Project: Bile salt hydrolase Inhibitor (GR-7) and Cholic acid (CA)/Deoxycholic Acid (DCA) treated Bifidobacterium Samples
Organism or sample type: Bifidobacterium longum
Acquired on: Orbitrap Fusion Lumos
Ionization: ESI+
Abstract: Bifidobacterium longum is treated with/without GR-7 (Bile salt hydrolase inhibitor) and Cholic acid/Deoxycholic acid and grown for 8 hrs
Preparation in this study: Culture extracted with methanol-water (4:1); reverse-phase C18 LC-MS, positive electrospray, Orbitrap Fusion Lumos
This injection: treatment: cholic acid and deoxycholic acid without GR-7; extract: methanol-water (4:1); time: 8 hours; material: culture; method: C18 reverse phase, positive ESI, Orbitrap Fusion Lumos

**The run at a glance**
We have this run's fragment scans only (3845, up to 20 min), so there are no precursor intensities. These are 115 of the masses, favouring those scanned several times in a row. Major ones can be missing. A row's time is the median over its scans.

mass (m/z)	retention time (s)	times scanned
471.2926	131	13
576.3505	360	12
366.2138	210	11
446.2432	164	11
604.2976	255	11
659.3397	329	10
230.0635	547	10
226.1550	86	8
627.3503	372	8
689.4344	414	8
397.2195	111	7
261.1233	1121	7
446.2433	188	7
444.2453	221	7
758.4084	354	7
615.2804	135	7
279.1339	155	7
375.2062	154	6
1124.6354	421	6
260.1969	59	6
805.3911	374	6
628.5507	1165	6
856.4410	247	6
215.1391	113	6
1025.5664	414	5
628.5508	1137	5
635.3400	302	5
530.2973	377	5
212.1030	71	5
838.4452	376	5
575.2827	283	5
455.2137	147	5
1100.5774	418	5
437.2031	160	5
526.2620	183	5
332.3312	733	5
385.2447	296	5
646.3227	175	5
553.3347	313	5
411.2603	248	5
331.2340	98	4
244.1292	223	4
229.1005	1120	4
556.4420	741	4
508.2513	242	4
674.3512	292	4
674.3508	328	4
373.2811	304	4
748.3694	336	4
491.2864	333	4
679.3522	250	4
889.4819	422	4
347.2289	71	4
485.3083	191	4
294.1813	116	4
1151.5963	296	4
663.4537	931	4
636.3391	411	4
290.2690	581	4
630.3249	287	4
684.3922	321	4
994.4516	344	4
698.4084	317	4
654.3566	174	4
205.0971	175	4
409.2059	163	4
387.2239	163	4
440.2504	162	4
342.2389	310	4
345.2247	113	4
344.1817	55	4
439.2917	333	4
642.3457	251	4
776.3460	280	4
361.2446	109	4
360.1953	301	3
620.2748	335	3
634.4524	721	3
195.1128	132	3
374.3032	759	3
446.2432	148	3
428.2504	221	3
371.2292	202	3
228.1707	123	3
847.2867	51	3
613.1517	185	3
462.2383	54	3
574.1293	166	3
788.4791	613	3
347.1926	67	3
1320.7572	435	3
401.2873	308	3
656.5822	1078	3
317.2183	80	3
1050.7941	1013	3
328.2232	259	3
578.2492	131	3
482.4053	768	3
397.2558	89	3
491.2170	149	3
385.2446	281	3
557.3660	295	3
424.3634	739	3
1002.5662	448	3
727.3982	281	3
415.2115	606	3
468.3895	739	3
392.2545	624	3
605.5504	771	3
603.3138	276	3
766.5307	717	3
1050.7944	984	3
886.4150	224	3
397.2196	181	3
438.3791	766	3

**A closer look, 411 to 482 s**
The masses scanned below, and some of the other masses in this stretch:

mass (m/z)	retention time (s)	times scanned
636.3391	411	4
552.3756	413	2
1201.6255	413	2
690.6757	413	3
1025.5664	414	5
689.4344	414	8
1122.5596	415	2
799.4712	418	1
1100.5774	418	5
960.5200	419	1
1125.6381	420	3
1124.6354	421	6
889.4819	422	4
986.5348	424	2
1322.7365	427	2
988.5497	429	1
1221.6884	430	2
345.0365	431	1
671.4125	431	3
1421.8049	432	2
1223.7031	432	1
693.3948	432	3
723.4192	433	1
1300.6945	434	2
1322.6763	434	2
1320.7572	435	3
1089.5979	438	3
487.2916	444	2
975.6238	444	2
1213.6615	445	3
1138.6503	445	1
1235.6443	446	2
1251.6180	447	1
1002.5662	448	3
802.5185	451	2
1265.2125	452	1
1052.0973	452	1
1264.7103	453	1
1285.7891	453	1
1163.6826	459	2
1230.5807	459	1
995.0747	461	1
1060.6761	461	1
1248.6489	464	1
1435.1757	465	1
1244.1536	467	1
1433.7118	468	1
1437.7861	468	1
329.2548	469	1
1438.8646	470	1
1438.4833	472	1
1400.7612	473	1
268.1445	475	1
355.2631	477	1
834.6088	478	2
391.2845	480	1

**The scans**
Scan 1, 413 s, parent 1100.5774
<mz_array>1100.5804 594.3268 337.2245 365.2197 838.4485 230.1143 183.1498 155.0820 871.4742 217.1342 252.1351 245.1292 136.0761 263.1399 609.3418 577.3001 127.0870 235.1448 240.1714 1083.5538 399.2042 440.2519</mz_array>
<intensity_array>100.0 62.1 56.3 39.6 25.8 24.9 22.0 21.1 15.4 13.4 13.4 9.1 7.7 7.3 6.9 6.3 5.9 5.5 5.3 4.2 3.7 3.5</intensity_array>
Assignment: Ion formula C55H78N11O13+; adduct and structure open. Class: Carboxylic acids and derivatives.
Fragment ions: 127.0870 C6H11N2O+ | 136.0761 C8H10NO+ | 155.0820 C7H11N2O2+ | 183.1498 C10H19N2O+ | 217.1342 C13H17N2O+ | 235.1448 C13H19N2O2+ | 245.1292 C14H17N2O2+ | 252.1351 C14H20O4+• | 337.2245 C19H31NO4+• | 365.2197 C19H25N8+ | 399.2042 C22H23N8+ | 440.2519 C21H30N9O2+ | 1100.5804 C55H78N11O13+ (precursor)

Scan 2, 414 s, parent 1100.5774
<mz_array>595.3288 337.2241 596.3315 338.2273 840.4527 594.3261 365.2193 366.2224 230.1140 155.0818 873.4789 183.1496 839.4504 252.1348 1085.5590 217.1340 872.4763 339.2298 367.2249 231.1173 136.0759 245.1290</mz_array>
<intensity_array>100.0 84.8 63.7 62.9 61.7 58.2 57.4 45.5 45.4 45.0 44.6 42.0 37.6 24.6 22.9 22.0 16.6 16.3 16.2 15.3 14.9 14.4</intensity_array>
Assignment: Tentative composition C55H78N11O13+.
Fragment ions: 136.0759 C8H10NO+ | 155.0818 C7H11N2O2+ | 183.1496 C10H19N2O+ | 217.1340 C13H17N2O+ | 245.1290 C14H17N2O2+ | 252.1348 C12H18N3O3+ | 365.2193 C19H25N8+ | 839.4504 C38H63N8O13+

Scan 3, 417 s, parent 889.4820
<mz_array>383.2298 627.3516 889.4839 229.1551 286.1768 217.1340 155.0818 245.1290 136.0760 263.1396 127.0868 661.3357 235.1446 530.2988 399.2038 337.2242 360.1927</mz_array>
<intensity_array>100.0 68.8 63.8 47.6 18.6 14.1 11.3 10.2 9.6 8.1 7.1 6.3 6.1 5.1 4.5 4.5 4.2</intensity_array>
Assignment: Tentatively CCC(C)C(NC(=O)C1CCCN1C(=O)CNC(=O)C1CCCN1C(=O)C(Cc1ccccc1)NC(=O)C1CCCN1C(=O)C(Cc1ccc(O)cc1)NC(=O)C(N)C(C)C)C(=O)O or a related isomer (C46H64N8O10, [M+H]+). Class: Carboxylic acids and derivatives.
Possible structures for C46H64N8O10 [M+H]+ (probability): 0.38 CCC(C)C(NC(=O)C1CCCN1C(=O)CNC(=O)C1CCCN1C(=O)C(Cc1ccccc1)NC(=O)C1CCCN1C(=O)C(Cc1ccc(O)cc1)NC(=O)C(N)C(C)C)C(=O)O | 0.62 other
Fragment ions: 127.0868 C6H11N2O+ | 136.0760 C8H10NO+ | 155.0818 C7H11N2O2+ | 217.1340 C13H17N2O+ | 229.1551 C11H21N2O3+ | 235.1446 C13H19N2O2+ | 245.1290 C14H17N2O2+ | 263.1396 C14H19N2O3+ | 360.1927 C20H22N7+ | 383.2298 C19H27N8O+ | 399.2038 C22H23N8+ | 627.3516 C36H51O9+ | 889.4839 C46H65N8O10+ (precursor)

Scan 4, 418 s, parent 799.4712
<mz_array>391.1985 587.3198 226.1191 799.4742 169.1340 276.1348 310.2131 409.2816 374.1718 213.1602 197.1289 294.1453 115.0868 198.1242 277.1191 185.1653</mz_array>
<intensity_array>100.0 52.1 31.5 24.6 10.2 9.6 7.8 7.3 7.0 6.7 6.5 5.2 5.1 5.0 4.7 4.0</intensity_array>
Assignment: C40H63N8O9+; most likely C40H62N8O9 as [M+H]+. No structure assigned.
Fragment ions: 115.0868 C5H11N2O+ | 169.1340 C9H17N2O+ | 185.1653 C10H21N2O+ | 197.1289 C10H17N2O2+ | 198.1242 C9H16N3O2+ | 213.1602 C11H21N2O2+ | 226.1191 C10H16N3O3+ | 276.1348 C14H18N3O3+ | 310.2131 C16H28N3O3+ | 391.1985 C20H23N8O+ | 799.4742 C40H63N8O9+ (precursor)

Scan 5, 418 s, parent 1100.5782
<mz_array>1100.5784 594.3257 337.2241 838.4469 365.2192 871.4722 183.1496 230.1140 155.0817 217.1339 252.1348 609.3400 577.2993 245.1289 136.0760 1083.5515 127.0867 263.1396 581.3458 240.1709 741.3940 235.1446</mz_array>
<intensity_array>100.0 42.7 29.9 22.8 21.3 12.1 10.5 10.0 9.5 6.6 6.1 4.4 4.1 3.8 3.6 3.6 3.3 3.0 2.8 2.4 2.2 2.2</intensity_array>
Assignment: Ion formula C55H78N11O13+; adduct and structure open. Class: Carboxylic acids and derivatives.
Fragment ions: 127.0867 C6H11N2O+ | 136.0760 C8H10NO+ | 155.0817 C7H11N2O2+ | 183.1496 C10H19N2O+ | 217.1339 C13H17N2O+ | 235.1446 C13H19N2O2+ | 240.1709 C12H22N3O2+ | 245.1289 C14H17N2O2+ | 252.1348 C12H18N3O3+ | 263.1396 C14H19N2O3+ | 337.2241 C17H29N4O3+ | 365.2192 C19H25N8+ | 1083.5515 C55H75N10O13+ loss of NH3 | 1100.5784 C55H78N11O13+ (precursor)

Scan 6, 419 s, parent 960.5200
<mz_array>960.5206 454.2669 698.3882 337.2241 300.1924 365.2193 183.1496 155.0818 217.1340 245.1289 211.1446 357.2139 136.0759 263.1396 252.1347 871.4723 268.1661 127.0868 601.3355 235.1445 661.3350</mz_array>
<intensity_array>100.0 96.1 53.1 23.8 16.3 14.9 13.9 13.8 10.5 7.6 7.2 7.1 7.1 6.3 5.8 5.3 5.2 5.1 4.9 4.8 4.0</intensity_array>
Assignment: C49H70N9O11+; most likely C49H69N9O11 as [M+H]+. No structure assigned. Class: Carboxylic acids and derivatives.
Fragment ions: 127.0868 C6H11N2O+ | 136.0759 C8H10NO+ | 155.0818 C7H11N2O2+ | 183.1496 C10H19N2O+ | 211.1446 C11H19N2O2+ | 217.1340 C13H17N2O+ | 235.1445 C13H19N2O2+ | 245.1289 C14H17N2O2+ | 252.1347 C12H18N3O3+ | 263.1396 C14H19N2O3+ | 268.1661 C13H22N3O3+ | 337.2241 C17H29N4O3+ | 365.2193 C19H25N8+ | 960.5206 C49H70N9O11+ (precursor)

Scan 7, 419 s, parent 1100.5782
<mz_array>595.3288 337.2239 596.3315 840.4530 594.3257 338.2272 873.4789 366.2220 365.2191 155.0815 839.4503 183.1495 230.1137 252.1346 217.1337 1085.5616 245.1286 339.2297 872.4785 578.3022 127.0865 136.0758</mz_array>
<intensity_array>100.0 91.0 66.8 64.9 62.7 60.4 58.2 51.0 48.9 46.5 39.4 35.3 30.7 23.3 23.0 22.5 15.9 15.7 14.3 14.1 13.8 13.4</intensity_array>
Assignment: Tentative composition C55H78N11O13+.
Fragment ions: 127.0865 C6H11N2O+ | 136.0758 C8H10NO+ | 155.0815 C7H11N2O2+ | 183.1495 C10H19N2O+ | 217.1337 C13H17N2O+ | 230.1137 C9H16N3O4+ | 245.1286 C14H17N2O2+ | 252.1346 C12H18N3O3+ | 337.2239 C17H29N4O3+ | 366.2220 C27H28N+ | 839.4503 C38H63N8O13+

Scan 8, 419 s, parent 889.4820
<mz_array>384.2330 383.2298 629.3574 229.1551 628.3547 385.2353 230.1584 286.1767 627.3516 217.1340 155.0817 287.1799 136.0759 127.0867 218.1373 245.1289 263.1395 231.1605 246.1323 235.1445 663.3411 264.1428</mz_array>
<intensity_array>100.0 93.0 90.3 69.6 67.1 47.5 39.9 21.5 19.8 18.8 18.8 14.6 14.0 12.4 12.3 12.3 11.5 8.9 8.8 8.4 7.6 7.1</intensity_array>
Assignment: Tentatively CCC(C)C(NC(=O)C1CCCN1C(=O)CNC(=O)C1CCCN1C(=O)C(Cc1ccccc1)NC(=O)C1CCCN1C(=O)C(Cc1ccc(O)cc1)NC(=O)C(N)C(C)C)C(=O)O or a related isomer (C46H64N8O10, [M+H]+). Class: Carboxylic acids and derivatives.
Fragment ions: 127.0867 C6H11N2O+ | 136.0759 C8H10NO+ | 155.0817 C7H11N2O2+ | 217.1340 C13H17N2O+ | 229.1551 C11H21N2O3+ | 235.1445 C13H19N2O2+ | 245.1289 C14H17N2O2+ | 263.1395 C14H19N2O3+ | 287.1799 C22H23+ | 383.2298 C19H27N8O+ | 627.3516 C36H51O9+ | 628.3547 C29H50N5O10+ | 629.3574 C38H49N2O6+

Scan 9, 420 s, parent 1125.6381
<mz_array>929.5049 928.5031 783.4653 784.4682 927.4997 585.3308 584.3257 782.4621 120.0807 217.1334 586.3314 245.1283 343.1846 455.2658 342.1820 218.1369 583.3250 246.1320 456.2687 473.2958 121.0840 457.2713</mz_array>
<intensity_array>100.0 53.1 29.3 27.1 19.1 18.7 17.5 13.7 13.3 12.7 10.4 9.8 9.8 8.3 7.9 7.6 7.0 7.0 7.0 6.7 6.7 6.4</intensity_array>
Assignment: By mass alone: 120.0807 C8H10N+.

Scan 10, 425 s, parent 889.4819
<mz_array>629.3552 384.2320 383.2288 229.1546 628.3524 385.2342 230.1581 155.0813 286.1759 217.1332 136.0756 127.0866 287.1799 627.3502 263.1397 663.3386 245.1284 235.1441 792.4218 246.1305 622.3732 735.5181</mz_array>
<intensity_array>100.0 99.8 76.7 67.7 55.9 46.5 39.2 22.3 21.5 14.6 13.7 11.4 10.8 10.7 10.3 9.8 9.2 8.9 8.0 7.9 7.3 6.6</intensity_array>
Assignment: Tentatively CCC(C)C(NC(=O)C1CCCN1C(=O)CNC(=O)C1CCCN1C(=O)C(Cc1ccccc1)NC(=O)C1CCCN1C(=O)C(Cc1ccc(O)cc1)NC(=O)C(N)C(C)C)C(=O)O or a related isomer (C46H64N8O10, [M+H]+). Class: Carboxylic acids and derivatives.
Fragment ions: 127.0866 C6H11N2O+ | 136.0756 C8H10NO+ | 155.0813 C7H11N2O2+ | 217.1332 C13H17N2O+ | 229.1546 C11H21N2O3+ | 235.1441 C13H19N2O2+ | 245.1284 C14H17N2O2+ | 246.1305 C7H16N7O3+ | 263.1397 C14H19N2O3+ | 286.1759 C13H24N3O4+ | 287.1799 C22H23+ | 383.2288 C18H31N4O5+ | 384.2320 C27H30NO+ | 627.3502 C32H47N6O7+ | 628.3524 C27H48N8O9+• | 663.3386 C36H47N4O8+

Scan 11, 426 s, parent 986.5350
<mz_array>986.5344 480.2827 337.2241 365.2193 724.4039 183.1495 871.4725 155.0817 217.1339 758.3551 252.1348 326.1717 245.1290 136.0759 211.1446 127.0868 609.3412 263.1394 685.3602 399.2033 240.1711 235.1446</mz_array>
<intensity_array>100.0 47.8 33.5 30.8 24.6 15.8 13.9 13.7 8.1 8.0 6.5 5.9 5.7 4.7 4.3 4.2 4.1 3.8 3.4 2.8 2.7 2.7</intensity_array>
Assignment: Tentatively CCC(C)C(NC(=O)C1CCCN1C(=O)CNC(=O)C1CCCN1C(=O)C(Cc1ccccc1)NC(=O)C1CCCN1C(=O)C(Cc1ccc(O)cc1)NC(=O)C(N)C(C)C)C(=O)N1CCCC1C(=O)O or a related isomer (C51H71N9O11, [M+H]+).
Fragment ions: 127.0868 C6H11N2O+ | 136.0759 C8H10NO+ | 155.0817 C7H11N2O2+ | 183.1495 C10H19N2O+ | 211.1446 C11H19N2O2+ | 217.1339 C13H17N2O+ | 235.1446 C13H19N2O2+ | 240.1711 C12H22N3O2+ | 245.1290 C14H17N2O2+ | 252.1348 C12H18N3O3+ | 263.1394 C14H19N2O3+ | 337.2241 C17H29N4O3+ | 365.2193 C19H25N8+ | 609.3412 C36H49O8+ | 685.3602 C39H49N4O7+ | 758.3551 C43H52NO11+ | 986.5344 C51H72N9O11+ (precursor)

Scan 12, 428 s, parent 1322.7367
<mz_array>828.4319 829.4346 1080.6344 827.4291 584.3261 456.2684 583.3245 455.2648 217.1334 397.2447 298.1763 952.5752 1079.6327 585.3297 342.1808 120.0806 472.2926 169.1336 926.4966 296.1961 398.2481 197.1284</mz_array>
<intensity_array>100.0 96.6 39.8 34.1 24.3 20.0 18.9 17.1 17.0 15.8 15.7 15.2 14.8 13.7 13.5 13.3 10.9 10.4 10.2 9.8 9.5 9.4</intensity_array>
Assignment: By mass alone: 169.1336 C9H17N2O+, 120.0806 C8H10N+.

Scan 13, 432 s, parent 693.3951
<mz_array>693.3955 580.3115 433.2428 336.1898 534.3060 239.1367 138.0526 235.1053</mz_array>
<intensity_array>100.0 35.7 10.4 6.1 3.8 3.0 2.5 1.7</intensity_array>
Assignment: C35H54N6NaO7+; most likely C35H54N6O7 as [M+Na]+. No structure assigned. Class: Polypeptides.
Possible structures for C35H54N6O7 [M+Na]+ (probability): 0.45 CC(C)CC(NC(=O)C(Cc1ccccc1)NC(=O)C1CCCN1C(=O)C1CCCN1C(=O)C(NC(=O)C(N)C(C)C)C(C)C)C(=O)O | 0.05 CCC(C)C(NC(=O)C(Cc1ccccc1)NC(=O)C1CCCN1C(=O)C1CCCN1C(=O)C(NC(=O)C(N)C(C)C)C(C)C)C(=O)O (in silico) | 0.50 other
Fragment ions: 138.0526 C5H9NNaO2+ | 235.1053 C10H16N2NaO3+ | 239.1367 C10H20N2NaO3+ | 336.1898 C15H27N3NaO4+ | 693.3955 C35H54N6NaO7+ (precursor)

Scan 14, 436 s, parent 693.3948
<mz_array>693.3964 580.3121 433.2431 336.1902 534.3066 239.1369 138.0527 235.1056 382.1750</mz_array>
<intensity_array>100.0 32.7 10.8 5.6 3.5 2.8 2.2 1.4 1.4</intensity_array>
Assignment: C35H54N6NaO7+; most likely C35H54N6O7 as [M+Na]+. No structure assigned. Class: Polypeptides.
Possible structures for C35H54N6O7 [M+Na]+ (probability): 0.45 CC(C)CC(NC(=O)C(Cc1ccccc1)NC(=O)C1CCCN1C(=O)C1CCCN1C(=O)C(NC(=O)C(N)C(C)C)C(C)C)C(=O)O | 0.05 CCC(C)C(NC(=O)C(Cc1ccccc1)NC(=O)C1CCCN1C(=O)C1CCCN1C(=O)C(NC(=O)C(N)C(C)C)C(C)C)C(=O)O (in silico) | 0.50 other
Fragment ions: 138.0527 C5H9NNaO2+ | 235.1056 C10H16N2NaO3+ | 239.1369 C10H20N2NaO3+ | 534.3066 C30H40N5O4+ | 580.3121 C31H42N5O6+ | 693.3964 C35H54N6NaO7+ (precursor)

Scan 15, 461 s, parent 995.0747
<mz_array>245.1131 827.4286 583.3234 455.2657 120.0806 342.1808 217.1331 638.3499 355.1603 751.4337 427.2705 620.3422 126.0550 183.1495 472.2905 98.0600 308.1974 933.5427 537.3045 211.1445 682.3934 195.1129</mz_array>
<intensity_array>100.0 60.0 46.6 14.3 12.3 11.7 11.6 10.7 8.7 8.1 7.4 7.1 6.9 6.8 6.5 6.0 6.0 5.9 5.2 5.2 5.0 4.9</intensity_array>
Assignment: By mass alone: 126.0550 C6H8NO2+, 120.0806 C8H10N+, 98.0600 C5H8NO+.

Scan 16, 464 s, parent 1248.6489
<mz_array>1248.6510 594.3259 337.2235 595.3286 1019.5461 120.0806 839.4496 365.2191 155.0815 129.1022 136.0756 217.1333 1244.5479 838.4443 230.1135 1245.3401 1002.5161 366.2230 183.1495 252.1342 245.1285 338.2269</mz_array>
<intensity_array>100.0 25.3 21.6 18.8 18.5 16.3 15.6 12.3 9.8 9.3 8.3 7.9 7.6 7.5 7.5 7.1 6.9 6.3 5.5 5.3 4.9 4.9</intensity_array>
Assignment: By mass alone: 155.0815 C7H11N2O2+, 136.0756 C8H10NO+, 129.1022 C6H13N2O+, 120.0806 C8H10N+. Often a marker: 136.0756 (tyrosine immonium), 120.0806 (phenylalanine immonium); isomers are possible.

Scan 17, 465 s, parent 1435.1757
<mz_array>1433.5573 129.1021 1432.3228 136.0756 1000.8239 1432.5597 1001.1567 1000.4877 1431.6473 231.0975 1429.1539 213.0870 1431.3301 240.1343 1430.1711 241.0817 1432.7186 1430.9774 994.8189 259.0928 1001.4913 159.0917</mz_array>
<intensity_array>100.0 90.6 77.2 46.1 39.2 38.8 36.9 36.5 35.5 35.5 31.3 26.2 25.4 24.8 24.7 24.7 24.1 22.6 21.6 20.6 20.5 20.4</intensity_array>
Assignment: By mass alone: 159.0917 C10H11N2+, 136.0756 C8H10NO+, 129.1021 C6H13N2O+. Often a marker: 159.0917 (tryptophan immonium), 136.0756 (tyrosine immonium); isomers are possible.

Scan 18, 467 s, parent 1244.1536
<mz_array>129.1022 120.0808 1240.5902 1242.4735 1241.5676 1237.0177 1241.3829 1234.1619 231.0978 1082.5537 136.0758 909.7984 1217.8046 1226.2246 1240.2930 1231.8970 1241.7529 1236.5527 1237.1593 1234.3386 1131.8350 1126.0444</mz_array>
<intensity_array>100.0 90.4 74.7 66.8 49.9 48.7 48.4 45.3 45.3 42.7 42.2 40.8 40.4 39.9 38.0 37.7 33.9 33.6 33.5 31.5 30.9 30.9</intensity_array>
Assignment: By mass alone: 136.0758 C8H10NO+, 129.1022 C6H13N2O+, 120.0808 C8H10N+. Often a marker: 136.0758 (tyrosine immonium), 120.0808 (phenylalanine immonium); isomers are possible.

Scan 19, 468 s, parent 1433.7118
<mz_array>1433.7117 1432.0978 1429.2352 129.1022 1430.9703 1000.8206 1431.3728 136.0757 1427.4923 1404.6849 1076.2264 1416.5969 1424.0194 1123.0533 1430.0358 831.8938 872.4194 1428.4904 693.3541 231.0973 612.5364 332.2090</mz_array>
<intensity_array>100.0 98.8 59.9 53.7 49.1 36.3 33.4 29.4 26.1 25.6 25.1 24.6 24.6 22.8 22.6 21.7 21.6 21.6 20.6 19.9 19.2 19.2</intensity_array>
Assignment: By mass alone: 136.0757 C8H10NO+, 129.1022 C6H13N2O+. Often a marker: 136.0757 (tyrosine immonium); isomers are possible.

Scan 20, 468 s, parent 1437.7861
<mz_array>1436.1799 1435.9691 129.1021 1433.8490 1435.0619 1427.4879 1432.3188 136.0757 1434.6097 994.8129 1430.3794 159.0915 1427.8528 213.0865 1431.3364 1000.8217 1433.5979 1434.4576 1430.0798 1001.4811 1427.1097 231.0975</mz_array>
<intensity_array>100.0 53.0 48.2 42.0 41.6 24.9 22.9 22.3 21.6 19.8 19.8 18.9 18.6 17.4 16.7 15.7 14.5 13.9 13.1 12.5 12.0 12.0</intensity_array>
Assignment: By mass alone: 159.0915 C10H11N2+, 136.0757 C8H10NO+, 129.1021 C6H13N2O+. Often a marker: 159.0915 (tryptophan immonium), 136.0757 (tyrosine immonium); isomers are possible.

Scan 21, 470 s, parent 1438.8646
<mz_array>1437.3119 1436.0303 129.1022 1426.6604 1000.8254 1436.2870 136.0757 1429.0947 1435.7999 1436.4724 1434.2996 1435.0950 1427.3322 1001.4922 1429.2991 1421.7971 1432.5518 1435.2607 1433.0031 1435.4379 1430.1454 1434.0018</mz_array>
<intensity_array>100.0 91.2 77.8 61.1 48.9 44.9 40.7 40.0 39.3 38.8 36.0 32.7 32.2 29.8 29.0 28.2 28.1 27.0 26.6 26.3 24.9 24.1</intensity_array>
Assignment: By mass alone: 136.0757 C8H10NO+, 129.1022 C6H13N2O+. Often a marker: 136.0757 (tyrosine immonium); isomers are possible.

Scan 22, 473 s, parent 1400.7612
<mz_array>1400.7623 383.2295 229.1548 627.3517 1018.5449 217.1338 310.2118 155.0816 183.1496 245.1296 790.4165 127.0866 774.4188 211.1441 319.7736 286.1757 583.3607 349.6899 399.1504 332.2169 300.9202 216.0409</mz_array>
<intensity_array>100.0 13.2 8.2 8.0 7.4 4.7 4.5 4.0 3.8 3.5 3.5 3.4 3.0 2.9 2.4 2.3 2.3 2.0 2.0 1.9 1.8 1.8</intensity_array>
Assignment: By mass alone: 155.0816 C7H11N2O2+, 127.0866 C6H11N2O+.

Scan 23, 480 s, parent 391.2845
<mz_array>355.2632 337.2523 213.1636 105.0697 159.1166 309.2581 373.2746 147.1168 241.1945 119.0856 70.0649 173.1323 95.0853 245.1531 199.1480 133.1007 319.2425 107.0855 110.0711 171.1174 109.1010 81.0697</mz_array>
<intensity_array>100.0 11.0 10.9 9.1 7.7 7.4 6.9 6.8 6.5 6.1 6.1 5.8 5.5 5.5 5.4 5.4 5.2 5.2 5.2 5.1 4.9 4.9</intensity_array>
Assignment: C24H39O4+; most likely C24H38O4 as [M+H]+. No structure assigned. Class: Steroids and steroid derivatives.
Possible structures for C24H38O4 [M+H]+ (probability): 0.15 3alpha,12beta-Dihydroxy-5beta-chol-9(11)-en-24-oic Acid, CC(CCC(=O)O)C1CCC2C3CCC4CC(O)CCC4(C)C3=CC(O)C12C | 0.08 3beta-Hydroxy-11-oxo-5beta-cholan-24-oic Acid, CC(CCC(=O)O)C1CCC2C3CCC4CC(O)CCC4(C)C3C(=O)CC12C | 0.06 3alpha,7beta-Dihydroxy-5beta-chol-22-en-24-oic Acid, CC(C=CC(=O)O)C1CCC2C3C(O)CC4CC(O)CCC4(C)C3CCC12C | 0.05 7beta-Hydroxy-12-oxo-5beta-cholan-24-oic Acid, CC(CCC(=O)O)C1CCC2C3C(O)CC4CCCCC4(C)C3CC(=O)C12C | 0.04 3beta,6beta-Dihydroxychol-4-en-24-oic Acid, CC(CCC(=O)O)C1CCC2C3CC(O)C4=CC(O)CCC4(C)C3CCC12C | 0.62 other
Fragment ions: 81.0697 C6H9+ | 95.0853 C7H11+ | 105.0697 C8H9+ | 107.0855 C8H11+ | 109.1010 C8H13+ | 119.0856 C9H11+ | 133.1007 C10H13+ | 147.1168 C11H15+ | 159.1166 C12H15+ | 171.1174 C13H15+ | 173.1323 C13H17+ | 199.1480 C15H19+ loss of C9H20O4 | 213.1636 C16H21+ loss of C8H18O4 | 241.1945 C18H25+ loss of C6H14O4 | 245.1531 C16H21O2+ loss of C8H18O2 | 309.2581 C23H33+ | 319.2425 C24H31+ | 337.2523 C24H33O+ loss of 3 H2O | 355.2632 C24H35O2+ loss of 2 H2O

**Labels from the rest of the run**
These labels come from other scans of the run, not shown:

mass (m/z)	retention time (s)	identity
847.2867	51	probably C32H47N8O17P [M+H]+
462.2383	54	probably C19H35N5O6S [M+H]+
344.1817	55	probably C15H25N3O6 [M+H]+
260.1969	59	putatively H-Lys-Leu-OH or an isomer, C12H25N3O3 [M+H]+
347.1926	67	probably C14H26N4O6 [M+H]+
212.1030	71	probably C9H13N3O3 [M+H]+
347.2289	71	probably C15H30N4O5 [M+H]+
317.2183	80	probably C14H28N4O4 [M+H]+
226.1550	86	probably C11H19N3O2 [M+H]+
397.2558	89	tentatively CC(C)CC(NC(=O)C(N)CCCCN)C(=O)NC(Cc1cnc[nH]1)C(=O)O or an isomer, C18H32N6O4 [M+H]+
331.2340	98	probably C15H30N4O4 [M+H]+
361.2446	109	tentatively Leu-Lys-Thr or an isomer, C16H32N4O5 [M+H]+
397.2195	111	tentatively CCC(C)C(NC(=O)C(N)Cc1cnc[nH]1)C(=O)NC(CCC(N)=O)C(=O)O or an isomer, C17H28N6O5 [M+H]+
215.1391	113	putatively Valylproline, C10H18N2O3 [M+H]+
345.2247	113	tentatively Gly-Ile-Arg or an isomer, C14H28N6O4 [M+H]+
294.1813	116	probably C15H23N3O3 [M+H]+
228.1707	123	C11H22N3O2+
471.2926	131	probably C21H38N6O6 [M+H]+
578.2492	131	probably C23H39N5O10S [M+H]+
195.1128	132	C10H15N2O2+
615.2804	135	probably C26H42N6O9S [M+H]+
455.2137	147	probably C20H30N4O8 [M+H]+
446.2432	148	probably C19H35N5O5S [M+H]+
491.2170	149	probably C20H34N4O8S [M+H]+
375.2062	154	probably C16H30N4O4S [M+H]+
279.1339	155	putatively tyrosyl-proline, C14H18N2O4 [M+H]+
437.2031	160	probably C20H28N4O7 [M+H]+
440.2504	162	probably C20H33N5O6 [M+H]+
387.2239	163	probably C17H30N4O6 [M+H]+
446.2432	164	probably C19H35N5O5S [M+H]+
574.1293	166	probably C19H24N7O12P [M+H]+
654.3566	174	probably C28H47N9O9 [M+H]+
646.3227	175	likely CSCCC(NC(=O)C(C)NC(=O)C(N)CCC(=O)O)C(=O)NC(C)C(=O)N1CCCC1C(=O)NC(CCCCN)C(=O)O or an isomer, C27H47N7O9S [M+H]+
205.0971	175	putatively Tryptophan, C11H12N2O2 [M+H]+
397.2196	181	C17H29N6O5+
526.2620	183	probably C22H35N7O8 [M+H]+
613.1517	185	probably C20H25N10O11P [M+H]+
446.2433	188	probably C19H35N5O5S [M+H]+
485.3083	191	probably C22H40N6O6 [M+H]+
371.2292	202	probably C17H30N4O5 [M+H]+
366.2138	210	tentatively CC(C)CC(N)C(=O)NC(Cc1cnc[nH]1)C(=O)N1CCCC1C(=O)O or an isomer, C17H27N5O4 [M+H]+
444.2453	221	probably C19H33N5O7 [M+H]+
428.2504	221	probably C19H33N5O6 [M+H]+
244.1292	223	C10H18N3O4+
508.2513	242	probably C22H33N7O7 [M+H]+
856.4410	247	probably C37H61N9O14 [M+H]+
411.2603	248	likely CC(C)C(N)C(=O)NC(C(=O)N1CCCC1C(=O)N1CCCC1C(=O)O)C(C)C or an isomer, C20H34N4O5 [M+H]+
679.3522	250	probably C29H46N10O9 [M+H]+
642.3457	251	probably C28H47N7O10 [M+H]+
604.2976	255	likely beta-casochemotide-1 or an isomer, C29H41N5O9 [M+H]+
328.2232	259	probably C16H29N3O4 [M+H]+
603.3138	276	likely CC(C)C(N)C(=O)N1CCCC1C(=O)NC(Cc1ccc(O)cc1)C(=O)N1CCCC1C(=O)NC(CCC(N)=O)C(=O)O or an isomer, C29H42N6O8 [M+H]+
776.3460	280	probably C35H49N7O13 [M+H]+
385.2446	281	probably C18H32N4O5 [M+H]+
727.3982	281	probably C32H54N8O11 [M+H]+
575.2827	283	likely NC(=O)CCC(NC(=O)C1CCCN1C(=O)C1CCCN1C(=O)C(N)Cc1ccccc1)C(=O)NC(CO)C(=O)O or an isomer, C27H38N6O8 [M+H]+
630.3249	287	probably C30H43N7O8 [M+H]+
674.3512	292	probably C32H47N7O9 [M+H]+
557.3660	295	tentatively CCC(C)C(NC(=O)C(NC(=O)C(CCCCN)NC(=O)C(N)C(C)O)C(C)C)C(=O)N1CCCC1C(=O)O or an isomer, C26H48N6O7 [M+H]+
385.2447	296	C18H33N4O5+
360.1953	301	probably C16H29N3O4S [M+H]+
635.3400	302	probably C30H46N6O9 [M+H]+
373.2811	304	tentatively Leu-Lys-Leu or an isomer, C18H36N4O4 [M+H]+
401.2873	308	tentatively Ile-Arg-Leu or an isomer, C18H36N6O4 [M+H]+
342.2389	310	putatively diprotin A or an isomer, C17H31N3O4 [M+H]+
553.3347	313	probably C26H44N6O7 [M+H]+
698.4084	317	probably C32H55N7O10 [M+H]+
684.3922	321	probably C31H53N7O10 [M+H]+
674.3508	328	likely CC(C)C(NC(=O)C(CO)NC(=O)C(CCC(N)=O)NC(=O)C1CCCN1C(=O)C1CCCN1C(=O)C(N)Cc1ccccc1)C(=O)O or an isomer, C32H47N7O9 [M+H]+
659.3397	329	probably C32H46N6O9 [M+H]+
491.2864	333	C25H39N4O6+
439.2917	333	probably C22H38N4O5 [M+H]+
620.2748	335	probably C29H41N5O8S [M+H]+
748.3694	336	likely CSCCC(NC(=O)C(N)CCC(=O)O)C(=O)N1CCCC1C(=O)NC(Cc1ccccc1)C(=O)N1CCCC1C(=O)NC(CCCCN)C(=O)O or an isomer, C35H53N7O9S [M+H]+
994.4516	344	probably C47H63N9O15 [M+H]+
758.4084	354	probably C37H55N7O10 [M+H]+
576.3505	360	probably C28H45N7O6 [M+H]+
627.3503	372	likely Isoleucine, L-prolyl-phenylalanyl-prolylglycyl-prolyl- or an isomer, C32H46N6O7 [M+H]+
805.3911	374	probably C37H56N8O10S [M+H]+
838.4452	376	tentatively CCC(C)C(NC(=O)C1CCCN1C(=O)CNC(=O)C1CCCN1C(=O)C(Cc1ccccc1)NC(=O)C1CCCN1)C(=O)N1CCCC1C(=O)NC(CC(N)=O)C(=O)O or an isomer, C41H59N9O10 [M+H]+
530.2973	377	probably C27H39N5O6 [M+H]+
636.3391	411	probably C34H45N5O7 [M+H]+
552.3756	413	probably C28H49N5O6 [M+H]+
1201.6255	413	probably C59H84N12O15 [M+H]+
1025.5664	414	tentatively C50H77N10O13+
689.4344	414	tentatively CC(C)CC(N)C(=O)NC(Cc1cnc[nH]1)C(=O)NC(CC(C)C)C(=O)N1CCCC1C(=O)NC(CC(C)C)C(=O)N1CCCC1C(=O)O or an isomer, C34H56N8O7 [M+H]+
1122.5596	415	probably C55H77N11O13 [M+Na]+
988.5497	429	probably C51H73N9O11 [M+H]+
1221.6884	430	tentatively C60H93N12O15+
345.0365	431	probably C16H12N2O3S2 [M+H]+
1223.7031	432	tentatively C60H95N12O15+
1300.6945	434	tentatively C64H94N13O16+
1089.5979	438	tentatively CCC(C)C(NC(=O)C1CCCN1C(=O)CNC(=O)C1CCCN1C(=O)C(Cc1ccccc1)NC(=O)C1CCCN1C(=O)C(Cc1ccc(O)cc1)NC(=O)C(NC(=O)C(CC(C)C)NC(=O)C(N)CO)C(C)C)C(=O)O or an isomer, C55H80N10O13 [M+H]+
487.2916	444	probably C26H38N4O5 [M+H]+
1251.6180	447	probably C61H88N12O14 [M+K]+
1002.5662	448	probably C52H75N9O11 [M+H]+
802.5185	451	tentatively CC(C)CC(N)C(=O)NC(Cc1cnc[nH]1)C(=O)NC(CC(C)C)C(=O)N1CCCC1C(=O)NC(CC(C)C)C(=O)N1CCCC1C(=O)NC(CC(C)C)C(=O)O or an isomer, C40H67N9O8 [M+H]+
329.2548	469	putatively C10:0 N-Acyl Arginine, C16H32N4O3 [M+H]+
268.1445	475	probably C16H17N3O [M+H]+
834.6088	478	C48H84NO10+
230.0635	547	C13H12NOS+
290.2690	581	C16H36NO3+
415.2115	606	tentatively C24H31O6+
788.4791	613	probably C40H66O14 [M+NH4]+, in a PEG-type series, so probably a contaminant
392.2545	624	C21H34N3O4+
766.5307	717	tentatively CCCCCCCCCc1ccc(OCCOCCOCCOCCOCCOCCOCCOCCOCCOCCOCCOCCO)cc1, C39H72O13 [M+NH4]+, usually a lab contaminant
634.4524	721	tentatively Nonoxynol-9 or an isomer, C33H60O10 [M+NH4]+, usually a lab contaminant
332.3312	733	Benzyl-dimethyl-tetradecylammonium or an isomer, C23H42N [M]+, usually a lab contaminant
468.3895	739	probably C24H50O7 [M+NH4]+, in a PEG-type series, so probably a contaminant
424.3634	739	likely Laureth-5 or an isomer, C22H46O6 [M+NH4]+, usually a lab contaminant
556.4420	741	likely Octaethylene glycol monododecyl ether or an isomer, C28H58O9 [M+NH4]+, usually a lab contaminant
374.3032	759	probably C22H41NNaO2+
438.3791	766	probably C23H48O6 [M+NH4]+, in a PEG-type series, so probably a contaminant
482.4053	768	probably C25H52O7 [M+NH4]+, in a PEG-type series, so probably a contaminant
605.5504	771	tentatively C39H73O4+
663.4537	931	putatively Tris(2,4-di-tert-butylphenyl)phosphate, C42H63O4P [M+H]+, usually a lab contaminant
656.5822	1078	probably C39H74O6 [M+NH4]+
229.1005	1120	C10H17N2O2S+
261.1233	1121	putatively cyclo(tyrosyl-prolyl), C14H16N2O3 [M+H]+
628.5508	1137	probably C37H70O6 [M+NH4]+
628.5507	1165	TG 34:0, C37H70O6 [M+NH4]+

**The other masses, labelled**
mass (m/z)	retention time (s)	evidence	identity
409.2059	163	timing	probably [M+Na]+ of the molecule that gives 387.2239 (C17H30N4O6)
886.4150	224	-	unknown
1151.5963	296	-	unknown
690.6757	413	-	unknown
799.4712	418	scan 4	probably C40H62N8O9 [M+H]+
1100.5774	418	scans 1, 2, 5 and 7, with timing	probably [M+H]+ of the molecule that gives 1122.5596 (C55H77N11O13)
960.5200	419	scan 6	probably C49H69N9O11 [M+H]+
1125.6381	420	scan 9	unknown
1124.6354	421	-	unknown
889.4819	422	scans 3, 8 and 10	tentatively CCC(C)C(NC(=O)C1CCCN1C(=O)CNC(=O)C1CCCN1C(=O)C(Cc1ccccc1)NC(=O)C1CCCN1C(=O)C(Cc1ccc(O)cc1)NC(=O)C(N)C(C)C)C(=O)O or an isomer, C46H64N8O10 [M+H]+
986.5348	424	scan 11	tentatively CCC(C)C(NC(=O)C1CCCN1C(=O)CNC(=O)C1CCCN1C(=O)C(Cc1ccccc1)NC(=O)C1CCCN1C(=O)C(Cc1ccc(O)cc1)NC(=O)C(N)C(C)C)C(=O)N1CCCC1C(=O)O or an isomer, C51H71N9O11 [M+H]+
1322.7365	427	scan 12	unknown
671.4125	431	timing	probably [M+H]+ of the molecule that gives 693.3948 (C35H54N6O7)
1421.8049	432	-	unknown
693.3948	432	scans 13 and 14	probably C35H54N6O7 [M+Na]+
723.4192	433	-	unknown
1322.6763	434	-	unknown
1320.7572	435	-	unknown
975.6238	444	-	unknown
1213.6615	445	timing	probably [M+H]+ of the molecule that gives 1251.6180 (C61H88N12O14)
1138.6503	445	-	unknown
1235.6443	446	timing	probably [M+Na]+ of the molecule that gives 1251.6180 (C61H88N12O14)
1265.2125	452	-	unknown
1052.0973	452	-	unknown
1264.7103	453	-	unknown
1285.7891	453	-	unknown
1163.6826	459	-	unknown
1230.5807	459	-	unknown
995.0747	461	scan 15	unknown
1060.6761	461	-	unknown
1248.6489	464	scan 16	unknown
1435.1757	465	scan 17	unknown
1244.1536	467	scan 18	unknown
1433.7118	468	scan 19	unknown
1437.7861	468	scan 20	unknown
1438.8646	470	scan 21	unknown
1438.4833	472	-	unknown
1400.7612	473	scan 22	unknown
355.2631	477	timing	probably [M+H-2H2O]+ of the molecule that gives 391.2845 (C24H38O4)
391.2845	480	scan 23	probably C24H38O4 [M+H]+
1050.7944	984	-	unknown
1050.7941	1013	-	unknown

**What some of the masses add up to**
- At 163 s, 2 masses probably come from one molecule, C17H30N4O6: 387.2239 [M+H]+ and 409.2059 [M+Na]+.
- At 415 s, 2 masses probably come from one molecule, C55H77N11O13: 1122.5596 [M+Na]+ and 1100.5774 [M+H]+.
- At 432 s, 2 masses probably come from one molecule, C35H54N6O7: 693.3948 [M+Na]+ and 671.4125 [M+H]+.
- At 447 s, 3 masses probably come from one molecule, C61H88N12O14: 1251.6180 [M+K]+, 1213.6615 [M+H]+ and 1235.6443 [M+Na]+.
- At 480 s, 2 masses probably come from one molecule, C24H38O4: 391.2845 [M+H]+ and 355.2631 [M+H-2H2O]+.